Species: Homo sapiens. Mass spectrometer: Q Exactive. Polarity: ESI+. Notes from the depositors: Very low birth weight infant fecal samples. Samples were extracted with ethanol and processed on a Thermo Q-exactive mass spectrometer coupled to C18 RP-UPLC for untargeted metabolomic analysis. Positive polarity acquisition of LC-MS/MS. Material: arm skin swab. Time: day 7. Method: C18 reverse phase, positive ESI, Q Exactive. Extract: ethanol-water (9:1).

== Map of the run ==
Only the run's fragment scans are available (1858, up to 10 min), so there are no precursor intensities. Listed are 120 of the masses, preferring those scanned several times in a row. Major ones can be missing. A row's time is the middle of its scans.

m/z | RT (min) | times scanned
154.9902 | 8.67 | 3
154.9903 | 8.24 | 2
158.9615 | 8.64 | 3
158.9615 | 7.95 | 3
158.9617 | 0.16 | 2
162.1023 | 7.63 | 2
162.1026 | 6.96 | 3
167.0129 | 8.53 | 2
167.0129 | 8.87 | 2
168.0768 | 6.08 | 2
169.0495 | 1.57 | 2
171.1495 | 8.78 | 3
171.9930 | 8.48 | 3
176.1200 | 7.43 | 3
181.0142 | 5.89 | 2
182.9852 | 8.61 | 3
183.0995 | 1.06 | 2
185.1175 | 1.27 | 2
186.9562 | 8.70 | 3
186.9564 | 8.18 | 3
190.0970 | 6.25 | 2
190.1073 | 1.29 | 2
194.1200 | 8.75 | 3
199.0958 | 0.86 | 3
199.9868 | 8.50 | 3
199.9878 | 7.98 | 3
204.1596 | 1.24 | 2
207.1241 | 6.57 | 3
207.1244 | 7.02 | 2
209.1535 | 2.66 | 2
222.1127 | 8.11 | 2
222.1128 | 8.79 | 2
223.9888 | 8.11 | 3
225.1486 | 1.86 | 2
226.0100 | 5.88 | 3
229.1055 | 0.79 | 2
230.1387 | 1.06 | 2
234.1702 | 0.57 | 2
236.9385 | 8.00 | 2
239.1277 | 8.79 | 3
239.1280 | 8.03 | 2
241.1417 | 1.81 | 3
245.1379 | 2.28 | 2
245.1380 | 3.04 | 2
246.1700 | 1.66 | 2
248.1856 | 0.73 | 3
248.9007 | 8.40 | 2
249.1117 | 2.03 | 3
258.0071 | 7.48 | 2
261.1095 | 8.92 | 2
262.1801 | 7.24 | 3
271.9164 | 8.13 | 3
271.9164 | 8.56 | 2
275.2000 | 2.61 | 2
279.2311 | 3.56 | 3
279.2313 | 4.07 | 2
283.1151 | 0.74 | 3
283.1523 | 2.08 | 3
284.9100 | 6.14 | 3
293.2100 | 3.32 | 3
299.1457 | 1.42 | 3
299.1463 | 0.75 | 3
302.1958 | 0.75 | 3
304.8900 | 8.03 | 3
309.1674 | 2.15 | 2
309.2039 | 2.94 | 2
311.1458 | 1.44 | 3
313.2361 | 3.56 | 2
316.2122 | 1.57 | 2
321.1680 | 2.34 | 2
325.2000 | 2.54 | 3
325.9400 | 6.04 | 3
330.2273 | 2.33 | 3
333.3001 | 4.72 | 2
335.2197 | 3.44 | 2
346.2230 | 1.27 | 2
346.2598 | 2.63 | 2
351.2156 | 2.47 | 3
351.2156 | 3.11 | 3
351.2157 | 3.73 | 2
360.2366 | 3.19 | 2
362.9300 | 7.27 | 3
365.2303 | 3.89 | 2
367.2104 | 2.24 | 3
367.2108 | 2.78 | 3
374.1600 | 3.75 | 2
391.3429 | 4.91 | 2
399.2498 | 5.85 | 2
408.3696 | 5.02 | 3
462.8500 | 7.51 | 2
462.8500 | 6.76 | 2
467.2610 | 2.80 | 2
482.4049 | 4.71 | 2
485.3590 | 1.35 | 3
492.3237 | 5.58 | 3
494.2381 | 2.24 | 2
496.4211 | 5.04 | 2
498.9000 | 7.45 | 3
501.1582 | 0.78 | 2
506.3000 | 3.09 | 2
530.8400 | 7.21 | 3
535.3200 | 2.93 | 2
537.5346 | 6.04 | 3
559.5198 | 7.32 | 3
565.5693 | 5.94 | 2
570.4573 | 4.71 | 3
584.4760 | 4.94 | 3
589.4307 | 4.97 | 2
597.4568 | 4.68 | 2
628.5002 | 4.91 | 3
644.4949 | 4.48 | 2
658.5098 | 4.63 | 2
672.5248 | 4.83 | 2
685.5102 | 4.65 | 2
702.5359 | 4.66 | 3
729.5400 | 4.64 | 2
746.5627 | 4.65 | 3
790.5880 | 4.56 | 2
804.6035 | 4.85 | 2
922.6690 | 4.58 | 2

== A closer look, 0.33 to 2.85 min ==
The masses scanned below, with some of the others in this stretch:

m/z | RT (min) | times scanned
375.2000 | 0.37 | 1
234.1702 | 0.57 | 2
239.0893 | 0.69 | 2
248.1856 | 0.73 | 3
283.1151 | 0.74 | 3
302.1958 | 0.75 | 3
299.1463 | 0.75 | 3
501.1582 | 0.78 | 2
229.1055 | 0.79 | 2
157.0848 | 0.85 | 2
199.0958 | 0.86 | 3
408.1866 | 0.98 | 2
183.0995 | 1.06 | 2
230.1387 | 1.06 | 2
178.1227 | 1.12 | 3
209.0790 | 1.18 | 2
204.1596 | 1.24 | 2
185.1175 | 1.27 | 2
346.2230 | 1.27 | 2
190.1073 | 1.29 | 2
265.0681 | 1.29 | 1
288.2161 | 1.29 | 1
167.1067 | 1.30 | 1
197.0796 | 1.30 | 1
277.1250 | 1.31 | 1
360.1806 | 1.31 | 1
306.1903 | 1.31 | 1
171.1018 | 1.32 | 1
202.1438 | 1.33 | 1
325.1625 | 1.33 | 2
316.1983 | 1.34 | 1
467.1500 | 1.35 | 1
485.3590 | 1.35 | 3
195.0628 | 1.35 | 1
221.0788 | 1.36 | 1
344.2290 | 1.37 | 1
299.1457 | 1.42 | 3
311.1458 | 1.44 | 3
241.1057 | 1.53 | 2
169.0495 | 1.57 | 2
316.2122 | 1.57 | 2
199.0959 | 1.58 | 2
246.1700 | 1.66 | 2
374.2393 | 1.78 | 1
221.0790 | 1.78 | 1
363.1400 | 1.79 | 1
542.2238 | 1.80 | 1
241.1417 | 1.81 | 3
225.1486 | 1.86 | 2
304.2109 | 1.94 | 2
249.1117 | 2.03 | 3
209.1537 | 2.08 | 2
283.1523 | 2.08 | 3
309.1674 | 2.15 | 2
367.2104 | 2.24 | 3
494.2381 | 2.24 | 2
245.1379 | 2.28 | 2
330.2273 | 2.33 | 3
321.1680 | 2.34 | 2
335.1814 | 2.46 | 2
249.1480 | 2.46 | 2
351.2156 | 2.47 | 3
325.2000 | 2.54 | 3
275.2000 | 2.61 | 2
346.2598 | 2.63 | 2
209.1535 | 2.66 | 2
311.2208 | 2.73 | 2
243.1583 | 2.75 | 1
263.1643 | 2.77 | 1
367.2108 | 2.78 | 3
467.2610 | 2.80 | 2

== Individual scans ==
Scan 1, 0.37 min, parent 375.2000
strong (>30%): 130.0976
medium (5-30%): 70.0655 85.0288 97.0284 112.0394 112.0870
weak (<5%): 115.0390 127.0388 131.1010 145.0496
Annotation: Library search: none. No confident formula. Small ions: 112.0394 C5H6NO2+, 85.0288 C4H5O2+, 70.0655 C4H8N+. Commonly read as 70.0655 (proline immonium), though other structures fit.

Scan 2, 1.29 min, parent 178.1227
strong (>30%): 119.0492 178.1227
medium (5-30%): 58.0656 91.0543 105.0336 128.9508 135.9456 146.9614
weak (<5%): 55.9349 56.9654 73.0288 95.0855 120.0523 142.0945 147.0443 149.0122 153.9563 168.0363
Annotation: Ion C11H16NO+, likely [M]+ of C11H16NO; structure open.
Peaks: 178.1227: C11H16NO+ (precursor); 119.0492: C8H7O+ loss of C3H9N; 105.0336: C7H5O+ loss of C4H11N; 95.0855: C7H11+ loss of C4H5NO; 91.0543: C7H7+ loss of C4H9NO; 58.0656: C3H8N+
Structure candidates for C11H16NO [M]+, most likely first: 0.50 trimethyl(phenacyl)azanium, C[N+](C)(C)CC(=O)c1ccccc1; 0.50 none of these

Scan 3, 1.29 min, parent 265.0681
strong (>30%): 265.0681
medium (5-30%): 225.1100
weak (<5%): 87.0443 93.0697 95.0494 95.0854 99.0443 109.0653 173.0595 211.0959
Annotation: Ion C11H14NaO6+, likely [M+Na]+ of C11H14O6; structure open. Another ion of the same compound would help confirm this.
Peaks: 265.0681: C11H14NaO6+ (precursor); 173.0595: C11H9O2+; 109.0653: C7H9O+; 99.0443: C5H7O2+; 95.0854: C7H11+; 95.0494: C6H7O+; 93.0697: C7H9+; 87.0443: C4H7O2+

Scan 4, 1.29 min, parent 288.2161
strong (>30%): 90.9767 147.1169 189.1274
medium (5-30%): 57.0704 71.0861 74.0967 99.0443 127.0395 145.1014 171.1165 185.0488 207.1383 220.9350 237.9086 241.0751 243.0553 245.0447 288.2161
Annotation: Tentative composition C15H30NO4+. A better scan would help confirm this.

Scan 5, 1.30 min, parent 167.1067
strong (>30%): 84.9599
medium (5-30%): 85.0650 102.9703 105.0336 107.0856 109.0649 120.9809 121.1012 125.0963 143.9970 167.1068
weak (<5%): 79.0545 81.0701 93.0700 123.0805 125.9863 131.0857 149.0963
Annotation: Ion C10H15O2+, likely [M+H]+ of C10H14O2; structure open. Some main peaks are unassigned, so the spectrum may be mixed.

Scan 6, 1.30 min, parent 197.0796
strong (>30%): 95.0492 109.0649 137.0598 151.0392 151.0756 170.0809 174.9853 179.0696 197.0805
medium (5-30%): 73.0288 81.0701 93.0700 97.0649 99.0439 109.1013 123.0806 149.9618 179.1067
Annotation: Tentative composition C10H13O4+.
Peaks: 197.0805: C10H13O4+ (precursor); 179.0696: C10H11O3+ loss of H2O; 151.0756: C9H11O2+ loss of CH2O2; 151.0392: C8H7O3+ loss of C2H6O; 137.0598: C8H9O2+ loss of C2H4O2; 123.0806: C8H11O+ loss of C2H2O3; 109.1013: C8H13+ loss of C2O4; 109.0649: C7H9O+ loss of C3H4O3; 99.0439: C5H7O2+ loss of C5H6O2; 97.0649: C6H9O+; 95.0492: C6H7O+; 93.0700: C7H9+; 81.0701: C6H9+; 73.0288: C3H5O2+

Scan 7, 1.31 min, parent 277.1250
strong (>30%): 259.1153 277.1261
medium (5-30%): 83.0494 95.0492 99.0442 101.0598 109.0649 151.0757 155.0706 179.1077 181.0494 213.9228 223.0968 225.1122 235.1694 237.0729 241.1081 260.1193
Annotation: Ion C10H22NaO7+, likely [M+Na]+ of C10H22O7; structure open. A better scan would help confirm this.
Peaks: 277.1261: C10H22NaO7+ (precursor); 259.1153: C10H20NaO6+ loss of H2O; 155.0706: C8H11O3+; 151.0757: C9H11O2+; 109.0649: C7H9O+; 101.0598: C5H9O2+; 99.0442: C5H7O2+; 95.0492: C6H7O+; 83.0494: C5H7O+

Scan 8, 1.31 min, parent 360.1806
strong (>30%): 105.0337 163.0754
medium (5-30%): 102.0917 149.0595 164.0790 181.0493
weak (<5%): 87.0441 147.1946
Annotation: Tentatively Di(propylene glycol) dibenzoate, CC(COCC(C)OC(=O)c1ccccc1)OC(=O)c1ccccc1 (C20H22O5, [M+NH4]+).
Peaks: 181.0493: C9H9O4+; 163.0754: C10H11O2+; 149.0595: C9H9O2+; 105.0337: C7H5O+
Structure candidates for C20H22O5 [M+NH4]+, most likely first: 0.61 Di(propylene glycol) dibenzoate, CC(COCC(C)OC(=O)c1ccccc1)OC(=O)c1ccccc1; 0.14 2-(2-benzoyloxypropoxy)propyl benzoate, CC(COC(=O)c1ccccc1)OCC(C)OC(=O)c1ccccc1; 0.06 2-(1-benzoyloxypropan-2-yloxy)propyl benzoate, CC(COC(=O)c1ccccc1)OC(C)COC(=O)c1ccccc1; 0.04 3-(3-benzoyloxypropoxy)propyl benzoate, O=C(OCCCOCCCOC(=O)c1ccccc1)c1ccccc1; 0.15 none of these

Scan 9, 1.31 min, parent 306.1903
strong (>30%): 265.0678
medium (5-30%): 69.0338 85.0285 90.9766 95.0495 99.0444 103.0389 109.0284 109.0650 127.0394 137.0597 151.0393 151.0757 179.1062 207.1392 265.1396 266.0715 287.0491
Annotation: Ion C14H28NO6+, likely [M+NH4]+ of C14H24O6; structure open. A better scan would help confirm this.
Peaks: 207.1392: C13H19O2+; 179.1062: C11H15O2+; 151.0757: C9H11O2+; 151.0393: C8H7O3+; 137.0597: C8H9O2+; 127.0394: C6H7O3+; 109.0650: C7H9O+; 109.0284: C6H5O2+; 103.0389: C4H7O3+; 99.0444: C5H7O2+; 95.0495: C6H7O+; 85.0285: C4H5O2+; 69.0338: C4H5O+

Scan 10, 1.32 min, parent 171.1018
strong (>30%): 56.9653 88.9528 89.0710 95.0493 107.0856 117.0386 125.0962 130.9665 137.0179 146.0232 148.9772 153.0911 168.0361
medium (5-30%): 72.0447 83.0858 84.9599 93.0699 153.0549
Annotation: The ion is C9H15O3+. A better scan would help confirm this. Some main peaks are unassigned, so the spectrum may be mixed.

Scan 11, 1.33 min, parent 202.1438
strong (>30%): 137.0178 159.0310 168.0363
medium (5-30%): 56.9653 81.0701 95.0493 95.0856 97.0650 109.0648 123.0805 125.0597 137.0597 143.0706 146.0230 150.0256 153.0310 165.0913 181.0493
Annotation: Ion C10H20NO3+, likely [M+NH4]+ of C10H16O3; structure open. Some main peaks are unassigned, so the spectrum may be mixed.

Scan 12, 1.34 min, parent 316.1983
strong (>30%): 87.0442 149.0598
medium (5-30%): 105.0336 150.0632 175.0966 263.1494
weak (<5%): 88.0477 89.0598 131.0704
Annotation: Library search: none. No confident formula. Small ions: 87.0442 C4H7O2+.

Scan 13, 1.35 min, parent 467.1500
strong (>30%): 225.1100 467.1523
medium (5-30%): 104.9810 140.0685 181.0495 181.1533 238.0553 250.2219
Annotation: Tentative composition C20H28NaO11+. A better scan would help confirm this.
Peaks: 467.1523: C20H28NaO11+ (precursor); 225.1100: C10H18NaO4+; 181.0495: C9H9O4+; 104.9810: C2HO5+

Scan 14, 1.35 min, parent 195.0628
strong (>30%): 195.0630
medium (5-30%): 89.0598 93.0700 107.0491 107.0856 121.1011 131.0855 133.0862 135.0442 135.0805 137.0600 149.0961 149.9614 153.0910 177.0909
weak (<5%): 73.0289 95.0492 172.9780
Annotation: Tentative composition C8H12NaO4+. A better scan would help confirm this.
Peaks: 195.0630: C8H12NaO4+ (precursor); 137.0600: C8H9O2+; 135.0442: C8H7O2+; 107.0491: C7H7O+; 95.0492: C6H7O+; 93.0700: C7H9+; 89.0598: C4H9O2+; 73.0289: C3H5O2+

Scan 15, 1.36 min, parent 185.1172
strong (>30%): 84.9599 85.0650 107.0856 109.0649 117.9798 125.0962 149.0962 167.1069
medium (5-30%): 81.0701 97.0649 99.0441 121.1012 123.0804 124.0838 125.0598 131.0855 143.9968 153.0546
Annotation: Ion C10H17O3+, likely [M+H]+ of C10H16O3; structure open.
Peaks: 167.1069: C10H15O2+ loss of H2O; 149.0962: C10H13O+ loss of 2 H2O; 131.0855: C10H11+ loss of 3 H2O; 125.0962: C8H13O+ loss of C2H4O2; 125.0598: C7H9O2+ loss of C3H8O; 123.0804: C8H11O+ loss of C2H6O2; 121.1012: C9H13+ loss of CH2O2 + H2O; 109.0649: C7H9O+ loss of C3H8O2; 107.0856: C8H11+ loss of C2H6O3; 99.0441: C5H7O2+ loss of C5H10O; 97.0649: C6H9O+ loss of C4H8O2; 85.0650: C5H9O+; 81.0701: C6H9+

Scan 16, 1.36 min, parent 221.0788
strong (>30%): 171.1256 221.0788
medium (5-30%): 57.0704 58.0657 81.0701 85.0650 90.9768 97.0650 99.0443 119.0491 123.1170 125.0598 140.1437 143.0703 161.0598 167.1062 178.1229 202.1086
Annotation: Tentative composition C10H14NaO4+. A better scan would help confirm this.

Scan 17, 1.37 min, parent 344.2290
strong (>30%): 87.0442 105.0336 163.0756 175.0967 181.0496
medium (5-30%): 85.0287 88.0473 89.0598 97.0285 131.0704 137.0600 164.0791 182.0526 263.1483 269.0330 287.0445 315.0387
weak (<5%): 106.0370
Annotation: Tentatively heptaethylene glycol, OCCOCCOCCOCCOCCOCCOCCO (C14H30O8, [M+NH4]+).
Peaks: 263.1483: C12H23O6+; 175.0967: C8H15O4+; 163.0756: C10H11O2+; 137.0600: C8H9O2+; 131.0704: C6H11O3+; 105.0336: C7H5O+; 97.0285: C5H5O2+; 89.0598: C4H9O2+; 87.0442: C4H7O2+; 85.0287: C4H5O2+
Structure candidates for C14H30O8 [M+NH4]+, most likely first: 0.69 heptaethylene glycol, OCCOCCOCCOCCOCCOCCOCCO; 0.31 none of these

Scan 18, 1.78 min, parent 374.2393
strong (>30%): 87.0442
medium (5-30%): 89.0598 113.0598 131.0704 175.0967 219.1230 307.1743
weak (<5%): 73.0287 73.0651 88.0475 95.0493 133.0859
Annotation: Tentative composition C15H36NO9+.
Peaks: 307.1743: C14H27O7+; 175.0967: C8H15O4+; 131.0704: C6H11O3+; 113.0598: C6H9O2+; 89.0598: C4H9O2+; 87.0442: C4H7O2+
Structure candidates for C15H32O9 [M+NH4]+, most likely first: 0.41 COC(O)COCCOCCOCCOCCOCCOCCO; 0.59 none of these

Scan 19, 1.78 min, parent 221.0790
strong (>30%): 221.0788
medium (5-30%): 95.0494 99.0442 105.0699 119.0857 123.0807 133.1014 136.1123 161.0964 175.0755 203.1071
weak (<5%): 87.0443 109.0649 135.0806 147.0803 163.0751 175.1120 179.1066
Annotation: Ion C10H14NaO4+, likely [M+Na]+ of C10H14O4; structure open. A better scan would help confirm this.
Peaks: 221.0788: C10H14NaO4+ (precursor); 163.0751: C10H11O2+; 147.0803: C10H11O+; 135.0806: C9H11O+ loss of CH3NaO3; 123.0807: C8H11O+ loss of C2H3NaO3; 119.0857: C9H11+; 109.0649: C7H9O+; 105.0699: C8H9+; 99.0442: C5H7O2+; 95.0494: C6H7O+; 87.0443: C4H7O2+

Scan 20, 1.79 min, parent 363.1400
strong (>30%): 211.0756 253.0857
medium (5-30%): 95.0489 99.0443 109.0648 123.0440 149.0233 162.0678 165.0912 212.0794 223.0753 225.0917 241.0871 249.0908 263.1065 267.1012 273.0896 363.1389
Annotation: Tentative composition C20H21F2O4+.
Peaks: 363.1389: C20H21F2O4+ (precursor); 149.0233: C8H5O3+; 123.0440: C7H7O2+; 109.0648: C7H9O+; 99.0443: C5H7O2+; 95.0489: C6H7O+
Structure candidates for C20H20F2O4 [M+H]+, most likely first: 0.20 COCc1cc(O)cc2c1OC(c1ccc(O)cc1)C1CC(F)(F)CC21; 0.15 CCCOc1c(-c2cccc3c2CCC3=O)ccc(OC(F)F)c1OC; 0.13 CCCOc1c(-c2cccc3c2CCC3=O)ccc(OC)c1OC(F)F; 0.52 none of these

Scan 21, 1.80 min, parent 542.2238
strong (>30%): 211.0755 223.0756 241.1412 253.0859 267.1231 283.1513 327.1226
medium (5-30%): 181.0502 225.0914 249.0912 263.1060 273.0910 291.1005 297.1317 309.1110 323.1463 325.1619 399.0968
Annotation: Ion C25H36NO12+, likely [M+NH4]+ of C25H32O12; structure open.
Peaks: 297.1317: C15H21O6+; 291.1005: C19H15O3+; 273.0910: C19H13O2+; 267.1231: C14H19O5+; 263.1060: C18H15O2+; 253.0859: C16H13O3+; 249.0912: C17H13O2+; 225.0914: C15H13O2+; 223.0756: C15H11O2+; 211.0755: C14H11O2+; 181.0502: C9H9O4+

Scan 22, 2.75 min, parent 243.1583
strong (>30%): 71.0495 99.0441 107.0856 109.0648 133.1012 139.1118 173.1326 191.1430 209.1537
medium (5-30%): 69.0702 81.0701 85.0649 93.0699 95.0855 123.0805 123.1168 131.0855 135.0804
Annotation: Ion C13H23O4+, likely [M+H]+ of C13H22O4; structure open.
Peaks: 139.1118: C9H15O+; 133.1012: C10H13+; 131.0855: C10H11+; 123.1168: C9H15+; 123.0805: C8H11O+; 109.0648: C7H9O+; 107.0856: C8H11+; 99.0441: C5H7O2+; 95.0855: C7H11+; 93.0699: C7H9+; 85.0649: C5H9O+; 81.0701: C6H9+; 71.0495: C4H7O+; 69.0702: C5H9+

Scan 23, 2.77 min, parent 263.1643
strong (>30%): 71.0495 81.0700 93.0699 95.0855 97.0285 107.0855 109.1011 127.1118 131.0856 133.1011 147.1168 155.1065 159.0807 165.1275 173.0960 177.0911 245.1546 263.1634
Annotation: The ion is C16H23O3+.
Peaks: 263.1634: C16H23O3+ (precursor); 245.1546: C16H21O2+ loss of H2O; 177.0911: C11H13O2+ loss of C5H10O; 173.0960: C12H13O+ loss of C4H10O2; 165.1275: C11H17O+ loss of C5H6O2; 159.0807: C11H11O+; 155.1065: C9H15O2+; 147.1168: C11H15+; 133.1011: C10H13+; 131.0856: C10H11+; 127.1118: C8H15O+; 109.1011: C8H13+; 107.0855: C8H11+; 97.0285: C5H5O2+; 95.0855: C7H11+; 93.0699: C7H9+; 81.0700: C6H9+; 71.0495: C4H7O+

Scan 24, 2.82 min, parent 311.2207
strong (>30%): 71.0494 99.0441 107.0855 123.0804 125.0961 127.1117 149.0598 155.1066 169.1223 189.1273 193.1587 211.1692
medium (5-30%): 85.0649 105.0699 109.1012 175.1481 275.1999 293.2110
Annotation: The ion is C18H31O4+.
Peaks: 293.2110: C18H29O3+ loss of H2O; 275.1999: C18H27O2+ loss of 2 H2O; 211.1692: C13H23O2+; 193.1587: C13H21O+; 175.1481: C13H19+; 169.1223: C10H17O2+; 155.1066: C9H15O2+; 149.0598: C9H9O2+; 127.1117: C8H15O+; 125.0961: C8H13O+; 123.0804: C8H11O+; 109.1012: C8H13+; 107.0855: C8H11+; 105.0699: C8H9+; 99.0441: C5H7O2+; 85.0649: C5H9O+; 71.0494: C4H7O+

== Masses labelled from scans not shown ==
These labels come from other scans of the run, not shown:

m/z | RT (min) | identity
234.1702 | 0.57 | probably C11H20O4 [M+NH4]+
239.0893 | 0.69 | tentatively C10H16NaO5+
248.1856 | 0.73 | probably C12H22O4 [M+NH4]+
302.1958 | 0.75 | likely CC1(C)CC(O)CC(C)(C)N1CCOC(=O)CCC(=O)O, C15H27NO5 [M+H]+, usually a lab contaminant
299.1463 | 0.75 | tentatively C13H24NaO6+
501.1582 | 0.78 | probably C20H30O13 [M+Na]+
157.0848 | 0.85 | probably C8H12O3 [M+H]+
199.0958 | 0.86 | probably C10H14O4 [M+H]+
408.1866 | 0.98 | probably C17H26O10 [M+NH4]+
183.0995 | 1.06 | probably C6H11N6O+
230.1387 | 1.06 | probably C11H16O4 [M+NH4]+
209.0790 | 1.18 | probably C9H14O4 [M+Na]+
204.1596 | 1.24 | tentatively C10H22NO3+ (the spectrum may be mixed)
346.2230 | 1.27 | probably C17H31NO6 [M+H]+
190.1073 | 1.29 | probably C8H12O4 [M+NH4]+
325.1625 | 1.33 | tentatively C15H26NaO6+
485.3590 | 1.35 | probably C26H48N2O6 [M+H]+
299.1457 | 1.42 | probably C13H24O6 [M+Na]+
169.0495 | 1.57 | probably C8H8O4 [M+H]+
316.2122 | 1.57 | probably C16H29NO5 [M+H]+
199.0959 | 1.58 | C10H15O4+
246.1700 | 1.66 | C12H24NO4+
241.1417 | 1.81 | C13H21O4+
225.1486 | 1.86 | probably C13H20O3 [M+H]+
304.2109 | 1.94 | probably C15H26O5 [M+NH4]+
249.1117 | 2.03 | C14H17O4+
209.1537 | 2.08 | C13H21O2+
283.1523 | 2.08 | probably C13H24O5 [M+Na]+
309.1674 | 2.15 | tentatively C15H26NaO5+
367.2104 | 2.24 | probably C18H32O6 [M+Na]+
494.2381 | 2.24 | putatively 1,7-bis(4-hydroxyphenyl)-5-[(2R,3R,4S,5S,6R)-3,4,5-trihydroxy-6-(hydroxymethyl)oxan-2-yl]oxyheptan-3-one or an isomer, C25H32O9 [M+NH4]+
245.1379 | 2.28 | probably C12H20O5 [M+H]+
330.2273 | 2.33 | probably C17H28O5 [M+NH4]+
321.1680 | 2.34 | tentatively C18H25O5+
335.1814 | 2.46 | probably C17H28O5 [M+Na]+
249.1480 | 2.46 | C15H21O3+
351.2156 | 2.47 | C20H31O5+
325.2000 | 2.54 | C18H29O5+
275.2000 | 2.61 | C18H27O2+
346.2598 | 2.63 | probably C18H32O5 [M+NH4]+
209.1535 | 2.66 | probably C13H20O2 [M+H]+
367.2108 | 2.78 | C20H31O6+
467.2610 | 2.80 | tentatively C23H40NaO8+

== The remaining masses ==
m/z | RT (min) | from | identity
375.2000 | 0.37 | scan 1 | no label
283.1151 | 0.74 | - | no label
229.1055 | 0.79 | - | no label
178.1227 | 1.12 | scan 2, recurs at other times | probably C11H16NO [M]+ (perhaps background, or a peak's tail)
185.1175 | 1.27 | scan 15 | probably C10H16O3 [M+H]+
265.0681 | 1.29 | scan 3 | probably C11H14O6 [M+Na]+
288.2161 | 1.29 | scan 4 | tentatively C15H30NO4+
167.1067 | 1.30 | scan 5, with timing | probably [M+H-H2O]+ of the molecule that gives 185.1175 (C10H16O3)
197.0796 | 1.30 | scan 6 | tentatively C10H13O4+
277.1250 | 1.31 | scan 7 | probably C10H22O7 [M+Na]+
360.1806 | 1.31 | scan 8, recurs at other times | tentatively Di(propylene glycol) dibenzoate, C20H22O5 [M+NH4]+, usually a lab contaminant (perhaps background, or a peak's tail)
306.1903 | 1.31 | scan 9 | probably C14H24O6 [M+NH4]+
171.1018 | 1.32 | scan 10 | probably C9H15O3+ (the spectrum may be mixed)
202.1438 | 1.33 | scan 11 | probably C10H16O3 [M+NH4]+ (the spectrum may be mixed)
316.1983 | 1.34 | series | likely a PEG-type polymer or detergent, in a series with steps of C2H4O
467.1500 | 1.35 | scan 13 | tentatively C20H28NaO11+
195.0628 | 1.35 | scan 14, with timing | probably [M+Na]+ of the molecule that gives 190.1073 (C8H12O4)
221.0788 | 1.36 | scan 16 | tentatively C10H14NaO4+
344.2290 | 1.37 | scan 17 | tentatively heptaethylene glycol, C14H30O8 [M+NH4]+, usually a lab contaminant
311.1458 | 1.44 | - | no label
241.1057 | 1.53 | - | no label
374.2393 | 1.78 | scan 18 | tentatively C15H36NO9+
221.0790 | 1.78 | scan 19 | probably C10H14O4 [M+Na]+
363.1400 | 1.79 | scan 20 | tentatively C20H21F2O4+
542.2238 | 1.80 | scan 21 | probably C25H32O12 [M+NH4]+
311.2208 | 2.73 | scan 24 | C18H31O4+
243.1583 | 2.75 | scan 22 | probably C13H22O4 [M+H]+
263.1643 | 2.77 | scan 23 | C16H23O3+

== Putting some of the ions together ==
- At 1.27 min, 2 masses probably come from one molecule, C10H16O3: 185.1175 [M+H]+ and 167.1067 [M+H-H2O]+.
- At 1.29 min, 2 masses probably come from one molecule, C8H12O4: 190.1073 [M+NH4]+ and 195.0628 [M+Na]+.